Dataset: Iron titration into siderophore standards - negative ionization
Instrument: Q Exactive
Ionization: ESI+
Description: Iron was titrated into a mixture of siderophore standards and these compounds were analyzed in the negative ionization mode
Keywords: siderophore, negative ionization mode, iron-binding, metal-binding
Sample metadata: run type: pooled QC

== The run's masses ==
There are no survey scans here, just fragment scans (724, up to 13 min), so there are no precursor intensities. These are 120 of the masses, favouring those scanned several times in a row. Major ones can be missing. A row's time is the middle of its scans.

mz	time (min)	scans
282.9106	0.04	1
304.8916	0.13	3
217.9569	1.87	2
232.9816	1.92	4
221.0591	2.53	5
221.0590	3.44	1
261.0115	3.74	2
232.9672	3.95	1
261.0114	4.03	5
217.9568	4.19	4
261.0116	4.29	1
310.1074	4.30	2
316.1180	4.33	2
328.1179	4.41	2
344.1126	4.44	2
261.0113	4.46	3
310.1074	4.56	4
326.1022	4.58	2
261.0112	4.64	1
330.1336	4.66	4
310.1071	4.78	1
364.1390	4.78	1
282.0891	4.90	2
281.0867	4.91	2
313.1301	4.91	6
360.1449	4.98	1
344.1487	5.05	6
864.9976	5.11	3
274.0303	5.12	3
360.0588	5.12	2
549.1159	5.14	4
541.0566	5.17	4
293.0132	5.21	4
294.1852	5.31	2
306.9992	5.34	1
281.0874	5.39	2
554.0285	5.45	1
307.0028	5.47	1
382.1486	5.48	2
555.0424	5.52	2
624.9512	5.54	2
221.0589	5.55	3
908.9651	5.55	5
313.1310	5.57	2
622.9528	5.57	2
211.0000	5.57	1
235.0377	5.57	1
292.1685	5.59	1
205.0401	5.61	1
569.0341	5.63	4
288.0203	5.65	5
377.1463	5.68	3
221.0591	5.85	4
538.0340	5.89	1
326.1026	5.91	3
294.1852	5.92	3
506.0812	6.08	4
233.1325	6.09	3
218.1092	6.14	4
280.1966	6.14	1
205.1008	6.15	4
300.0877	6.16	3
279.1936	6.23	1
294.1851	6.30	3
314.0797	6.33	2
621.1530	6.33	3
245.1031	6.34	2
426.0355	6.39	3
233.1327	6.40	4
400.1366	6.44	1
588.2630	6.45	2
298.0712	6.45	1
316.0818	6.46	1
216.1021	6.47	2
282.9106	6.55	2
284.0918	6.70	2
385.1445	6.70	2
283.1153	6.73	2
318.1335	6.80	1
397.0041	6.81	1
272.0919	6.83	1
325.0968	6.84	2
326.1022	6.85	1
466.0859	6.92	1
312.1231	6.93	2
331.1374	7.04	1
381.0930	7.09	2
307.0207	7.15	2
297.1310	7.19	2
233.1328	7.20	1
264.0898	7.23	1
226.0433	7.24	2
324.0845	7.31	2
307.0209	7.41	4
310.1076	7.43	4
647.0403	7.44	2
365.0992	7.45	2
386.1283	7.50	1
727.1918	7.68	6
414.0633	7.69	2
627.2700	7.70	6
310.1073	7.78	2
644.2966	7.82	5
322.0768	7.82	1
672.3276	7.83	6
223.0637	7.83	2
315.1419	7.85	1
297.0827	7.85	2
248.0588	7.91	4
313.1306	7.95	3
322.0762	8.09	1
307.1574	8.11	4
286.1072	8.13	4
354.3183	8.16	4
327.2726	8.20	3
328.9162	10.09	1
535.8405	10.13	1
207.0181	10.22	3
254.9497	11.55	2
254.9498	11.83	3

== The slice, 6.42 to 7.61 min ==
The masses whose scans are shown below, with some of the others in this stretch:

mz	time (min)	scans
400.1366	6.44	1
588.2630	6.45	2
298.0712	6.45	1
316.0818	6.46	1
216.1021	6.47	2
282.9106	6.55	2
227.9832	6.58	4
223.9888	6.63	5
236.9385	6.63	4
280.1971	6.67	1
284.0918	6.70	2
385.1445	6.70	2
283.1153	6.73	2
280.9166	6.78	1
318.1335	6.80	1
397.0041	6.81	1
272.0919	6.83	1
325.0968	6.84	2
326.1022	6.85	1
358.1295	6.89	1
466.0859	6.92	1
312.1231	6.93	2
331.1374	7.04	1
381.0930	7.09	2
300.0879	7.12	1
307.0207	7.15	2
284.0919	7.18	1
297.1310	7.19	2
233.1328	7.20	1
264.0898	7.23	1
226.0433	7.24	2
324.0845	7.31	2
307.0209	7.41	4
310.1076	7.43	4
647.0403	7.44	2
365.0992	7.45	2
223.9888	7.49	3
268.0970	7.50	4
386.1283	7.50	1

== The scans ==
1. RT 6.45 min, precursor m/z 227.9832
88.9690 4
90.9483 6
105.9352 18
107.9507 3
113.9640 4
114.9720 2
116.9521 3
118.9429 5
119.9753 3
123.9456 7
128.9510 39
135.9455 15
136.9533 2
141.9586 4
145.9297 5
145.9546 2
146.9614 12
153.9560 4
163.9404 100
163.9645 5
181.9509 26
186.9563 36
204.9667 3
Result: Reads as inorganic or metal-containing ion. Estimated probability 0.80.

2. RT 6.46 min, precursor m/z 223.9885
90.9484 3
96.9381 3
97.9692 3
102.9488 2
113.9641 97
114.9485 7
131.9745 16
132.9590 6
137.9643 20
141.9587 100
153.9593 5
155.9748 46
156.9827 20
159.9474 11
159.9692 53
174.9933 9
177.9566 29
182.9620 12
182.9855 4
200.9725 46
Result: Reads as inorganic or metal-containing ion. Estimated probability 0.80.

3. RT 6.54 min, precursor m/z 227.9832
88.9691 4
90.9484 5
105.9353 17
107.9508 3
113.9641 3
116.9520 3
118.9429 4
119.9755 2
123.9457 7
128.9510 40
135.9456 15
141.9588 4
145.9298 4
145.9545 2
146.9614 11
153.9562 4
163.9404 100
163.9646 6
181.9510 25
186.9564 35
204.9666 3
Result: Reads as inorganic or metal-containing ion. Estimated probability 0.80.

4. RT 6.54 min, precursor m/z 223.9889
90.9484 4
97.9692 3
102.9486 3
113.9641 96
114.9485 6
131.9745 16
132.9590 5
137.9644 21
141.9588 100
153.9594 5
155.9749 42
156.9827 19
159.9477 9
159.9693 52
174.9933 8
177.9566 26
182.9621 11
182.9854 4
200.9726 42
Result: Reads as inorganic or metal-containing ion. Estimated probability 0.80.

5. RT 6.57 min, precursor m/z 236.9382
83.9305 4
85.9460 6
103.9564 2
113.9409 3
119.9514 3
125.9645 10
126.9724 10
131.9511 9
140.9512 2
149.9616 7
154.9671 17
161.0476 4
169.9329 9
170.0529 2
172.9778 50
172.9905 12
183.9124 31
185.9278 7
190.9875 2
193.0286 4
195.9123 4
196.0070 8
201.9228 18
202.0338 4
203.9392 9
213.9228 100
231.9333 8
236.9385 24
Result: Reads as inorganic or metal-containing ion. Estimated probability 0.80.

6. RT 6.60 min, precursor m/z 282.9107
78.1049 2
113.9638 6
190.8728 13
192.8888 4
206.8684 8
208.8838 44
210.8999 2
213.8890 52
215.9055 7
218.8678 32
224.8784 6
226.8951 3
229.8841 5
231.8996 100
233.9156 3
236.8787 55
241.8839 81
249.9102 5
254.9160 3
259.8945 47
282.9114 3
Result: Reads as inorganic or metal-containing ion. Estimated probability 0.80.

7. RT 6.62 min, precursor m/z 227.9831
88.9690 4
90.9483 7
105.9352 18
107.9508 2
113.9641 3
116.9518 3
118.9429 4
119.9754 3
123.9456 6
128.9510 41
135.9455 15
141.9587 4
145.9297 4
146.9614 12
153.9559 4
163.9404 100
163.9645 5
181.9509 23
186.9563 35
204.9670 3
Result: Reads as inorganic or metal-containing ion. Estimated probability 0.80.

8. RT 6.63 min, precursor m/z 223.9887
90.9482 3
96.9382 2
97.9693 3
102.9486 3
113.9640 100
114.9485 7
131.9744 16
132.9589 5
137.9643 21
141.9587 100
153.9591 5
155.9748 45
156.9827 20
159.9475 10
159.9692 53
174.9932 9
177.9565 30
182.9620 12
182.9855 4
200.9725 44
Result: Reads as inorganic or metal-containing ion. Estimated probability 0.80.

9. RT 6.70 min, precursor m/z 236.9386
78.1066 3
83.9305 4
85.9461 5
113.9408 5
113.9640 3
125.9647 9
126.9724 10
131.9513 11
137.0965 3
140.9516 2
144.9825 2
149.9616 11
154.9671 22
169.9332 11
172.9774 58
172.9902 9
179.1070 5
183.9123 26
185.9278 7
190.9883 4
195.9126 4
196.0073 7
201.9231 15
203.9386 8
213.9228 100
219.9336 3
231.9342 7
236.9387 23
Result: Reads as inorganic or metal-containing ion. Estimated probability 0.80.

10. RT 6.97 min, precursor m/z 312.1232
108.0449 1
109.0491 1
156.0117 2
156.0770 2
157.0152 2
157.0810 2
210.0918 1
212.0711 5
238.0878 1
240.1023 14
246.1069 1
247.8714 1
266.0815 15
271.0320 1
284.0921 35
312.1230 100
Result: C18H18NO4+; most likely C18H17NO4 as [M+H]+. No structure assigned. Estimated probability 0.94.
Fragment ions: 312.1230 C18H18NO4+ (precursor); 284.0921 C16H14NO4+ (loss of C2H4); 266.0815 C16H12NO3+ (loss of C2H6O); 240.1023 C15H14NO2+ (loss of C3H4O2); 212.0711 C13H10NO2+; 210.0918 C14H12NO+

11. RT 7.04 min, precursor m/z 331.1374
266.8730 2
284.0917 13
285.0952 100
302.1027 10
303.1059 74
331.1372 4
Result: Losses from the precursor: C2H4 to 303.1059, C2H6O to 285.0952. Formula: undetermined. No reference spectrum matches.

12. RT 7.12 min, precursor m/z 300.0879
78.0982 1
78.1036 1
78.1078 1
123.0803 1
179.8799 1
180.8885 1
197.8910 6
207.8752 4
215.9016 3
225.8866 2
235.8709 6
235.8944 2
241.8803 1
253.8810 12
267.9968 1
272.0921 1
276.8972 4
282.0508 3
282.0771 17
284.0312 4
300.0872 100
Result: Losses from the precursor: H2O to 282.0771. Formula: undetermined. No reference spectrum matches.

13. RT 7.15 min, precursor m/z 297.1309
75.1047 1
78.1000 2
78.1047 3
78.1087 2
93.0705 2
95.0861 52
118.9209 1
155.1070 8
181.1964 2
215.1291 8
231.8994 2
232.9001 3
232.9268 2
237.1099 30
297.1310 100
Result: C13H22NaO6+; most likely C13H22O6 as [M+Na]+. No structure assigned. Estimated probability 0.98. Likely class: Carboxylic acids and derivatives.
Fragment ions: 297.1310 C13H22NaO6+ (precursor); 237.1099 C11H18NaO4+ (loss of C2H4O2); 215.1291 C11H19O4+ (loss of C2H3NaO2); 155.1070 C9H15O2+; 95.0861 C7H11+
Chance of each structure for C13H22O6 [M+Na]+: 4,7-diacetyloxyheptyl acetate, CC(=O)OCCCC(CCCOC(C)=O)OC(C)=O (0.04); 2,2-bis(acetyloxymethyl)pentyl acetate, CCCC(COC(C)=O)(COC(C)=O)COC(C)=O (0.04); (3,5-diacetyloxy-2,4-dimethylpentyl) acetate, CC(=O)OCC(C)C(OC(C)=O)C(C)COC(C)=O (0.04); CCCCC(OC(C)=O)C(COC(C)=O)OC(C)=O (in silico) (0.03); something else (0.85)

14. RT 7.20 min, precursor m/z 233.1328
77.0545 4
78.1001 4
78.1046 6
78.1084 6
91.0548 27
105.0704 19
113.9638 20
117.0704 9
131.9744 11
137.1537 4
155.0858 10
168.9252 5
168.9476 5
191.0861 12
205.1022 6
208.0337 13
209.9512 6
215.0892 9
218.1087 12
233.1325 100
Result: Tentative composition C18H17+. Estimated probability 0.66.
Fragment ions: 233.1325 C18H17+ (precursor); 218.1087 C17H14+•; 205.1022 C16H13+ (loss of C2H4); 191.0861 C15H11+ (loss of C3H6); 155.0858 C12H11+ (loss of C6H6); 117.0704 C9H9+; 105.0704 C8H9+; 91.0548 C7H7+

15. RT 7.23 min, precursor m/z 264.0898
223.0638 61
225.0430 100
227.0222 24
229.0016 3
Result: Reads as siloxane background ion. Estimated probability 0.95.

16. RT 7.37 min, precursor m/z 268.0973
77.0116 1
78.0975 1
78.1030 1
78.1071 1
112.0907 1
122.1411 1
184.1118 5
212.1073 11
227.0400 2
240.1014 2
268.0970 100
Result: Composition C16H14NO3+; not identified further. Estimated probability 1.00. Likely class: Coumarins and derivatives.
Fragment ions: 268.0970 C16H14NO3+ (precursor); 240.1014 C15H14NO2+ (loss of CO); 212.1073 C14H14NO+ (loss of C2O2); 184.1118 C13H14N+ (loss of C3O3)

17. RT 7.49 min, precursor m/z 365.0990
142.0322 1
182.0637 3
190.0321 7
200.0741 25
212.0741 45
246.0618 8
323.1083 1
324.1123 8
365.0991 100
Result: Tentative composition C17H21N2O3S2+. Estimated probability 0.80.
Fragment ions: 365.0991 C17H21N2O3S2+ (precursor); 246.0618 C10H16NO2S2+; 212.0741 C10H14NO2S+; 200.0741 C9H14NO2S+; 190.0321 C10H8NOS+; 182.0637 C9H12NOS+

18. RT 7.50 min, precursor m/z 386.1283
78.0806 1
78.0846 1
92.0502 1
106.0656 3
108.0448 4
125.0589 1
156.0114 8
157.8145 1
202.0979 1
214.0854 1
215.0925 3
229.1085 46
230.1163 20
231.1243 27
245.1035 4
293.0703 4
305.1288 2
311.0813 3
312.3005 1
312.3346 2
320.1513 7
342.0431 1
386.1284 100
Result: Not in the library, but it fragments like Sulfapyrazole (Cc1cc(NS(=O)(=O)c2ccc(N)cc2)n(-c2ccccc2)n1) offset by +57.0215 = +C2H3NO. Ion C18H20N5O3S+, neutral C18H19N5O3S. The scaffold is a hypothesis.
Fragment ions: 386.1284 C18H20N5O3S+ (precursor); 293.0703 C12H13N4O3S+ (loss of C6H7N); 231.1243 C12H15N4O+; 230.1163 C12H14N4O+•; 229.1085 C12H13N4O+; 215.0925 C11H11N4O+; 202.0979 C11H12N3O+; 156.0114 C6H6NO2S+; 108.0448 C6H6NO+; 106.0656 C7H8N+; 92.0502 C6H6N+

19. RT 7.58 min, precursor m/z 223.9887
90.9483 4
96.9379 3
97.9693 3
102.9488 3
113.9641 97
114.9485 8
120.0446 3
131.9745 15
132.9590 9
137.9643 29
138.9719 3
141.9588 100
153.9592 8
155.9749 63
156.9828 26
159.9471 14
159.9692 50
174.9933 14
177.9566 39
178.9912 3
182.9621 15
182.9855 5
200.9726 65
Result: Reads as inorganic or metal-containing ion. Estimated probability 0.80.

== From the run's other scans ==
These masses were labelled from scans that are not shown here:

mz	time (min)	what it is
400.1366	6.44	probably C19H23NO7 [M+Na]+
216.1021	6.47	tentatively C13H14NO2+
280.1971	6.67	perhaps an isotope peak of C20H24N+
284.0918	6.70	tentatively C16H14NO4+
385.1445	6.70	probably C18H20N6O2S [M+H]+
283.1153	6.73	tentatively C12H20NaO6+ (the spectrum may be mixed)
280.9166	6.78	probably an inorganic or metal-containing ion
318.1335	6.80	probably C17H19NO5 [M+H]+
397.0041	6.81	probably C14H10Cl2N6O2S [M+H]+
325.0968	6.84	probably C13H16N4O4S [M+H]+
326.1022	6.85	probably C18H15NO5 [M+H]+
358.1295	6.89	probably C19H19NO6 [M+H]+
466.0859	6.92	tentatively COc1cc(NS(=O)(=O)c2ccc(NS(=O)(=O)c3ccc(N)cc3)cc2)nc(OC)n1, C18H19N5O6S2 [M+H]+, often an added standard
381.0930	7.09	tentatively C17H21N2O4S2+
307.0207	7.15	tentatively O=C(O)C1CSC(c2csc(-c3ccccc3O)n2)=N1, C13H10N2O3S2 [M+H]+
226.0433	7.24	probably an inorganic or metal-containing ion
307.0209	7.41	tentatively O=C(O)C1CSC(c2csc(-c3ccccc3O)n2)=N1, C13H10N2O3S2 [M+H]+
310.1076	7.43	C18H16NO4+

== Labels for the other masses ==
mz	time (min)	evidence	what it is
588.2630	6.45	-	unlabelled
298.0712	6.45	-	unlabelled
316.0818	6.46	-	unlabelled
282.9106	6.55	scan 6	probably an inorganic or metal-containing ion
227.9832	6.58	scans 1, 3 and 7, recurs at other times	probably an inorganic or metal-containing ion (perhaps background, or a peak's tail)
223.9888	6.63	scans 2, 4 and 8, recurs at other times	probably an inorganic or metal-containing ion (perhaps background, or a peak's tail)
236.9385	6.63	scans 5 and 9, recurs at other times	probably an inorganic or metal-containing ion (perhaps background, or a peak's tail)
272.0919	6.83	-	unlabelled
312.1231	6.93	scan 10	probably C18H17NO4 [M+H]+
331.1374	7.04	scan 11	unlabelled
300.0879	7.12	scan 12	unlabelled
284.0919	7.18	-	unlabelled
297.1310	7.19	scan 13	probably C13H22O6 [M+Na]+
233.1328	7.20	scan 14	tentatively C18H17+
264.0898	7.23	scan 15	probably a siloxane background ion
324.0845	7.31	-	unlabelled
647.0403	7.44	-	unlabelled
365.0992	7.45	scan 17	tentatively C17H21N2O3S2+
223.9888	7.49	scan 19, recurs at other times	probably an inorganic or metal-containing ion (perhaps background, or a peak's tail)
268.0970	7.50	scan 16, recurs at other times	C16H14NO3+ (perhaps background, or a peak's tail)
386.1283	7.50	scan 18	C18H20N5O3S+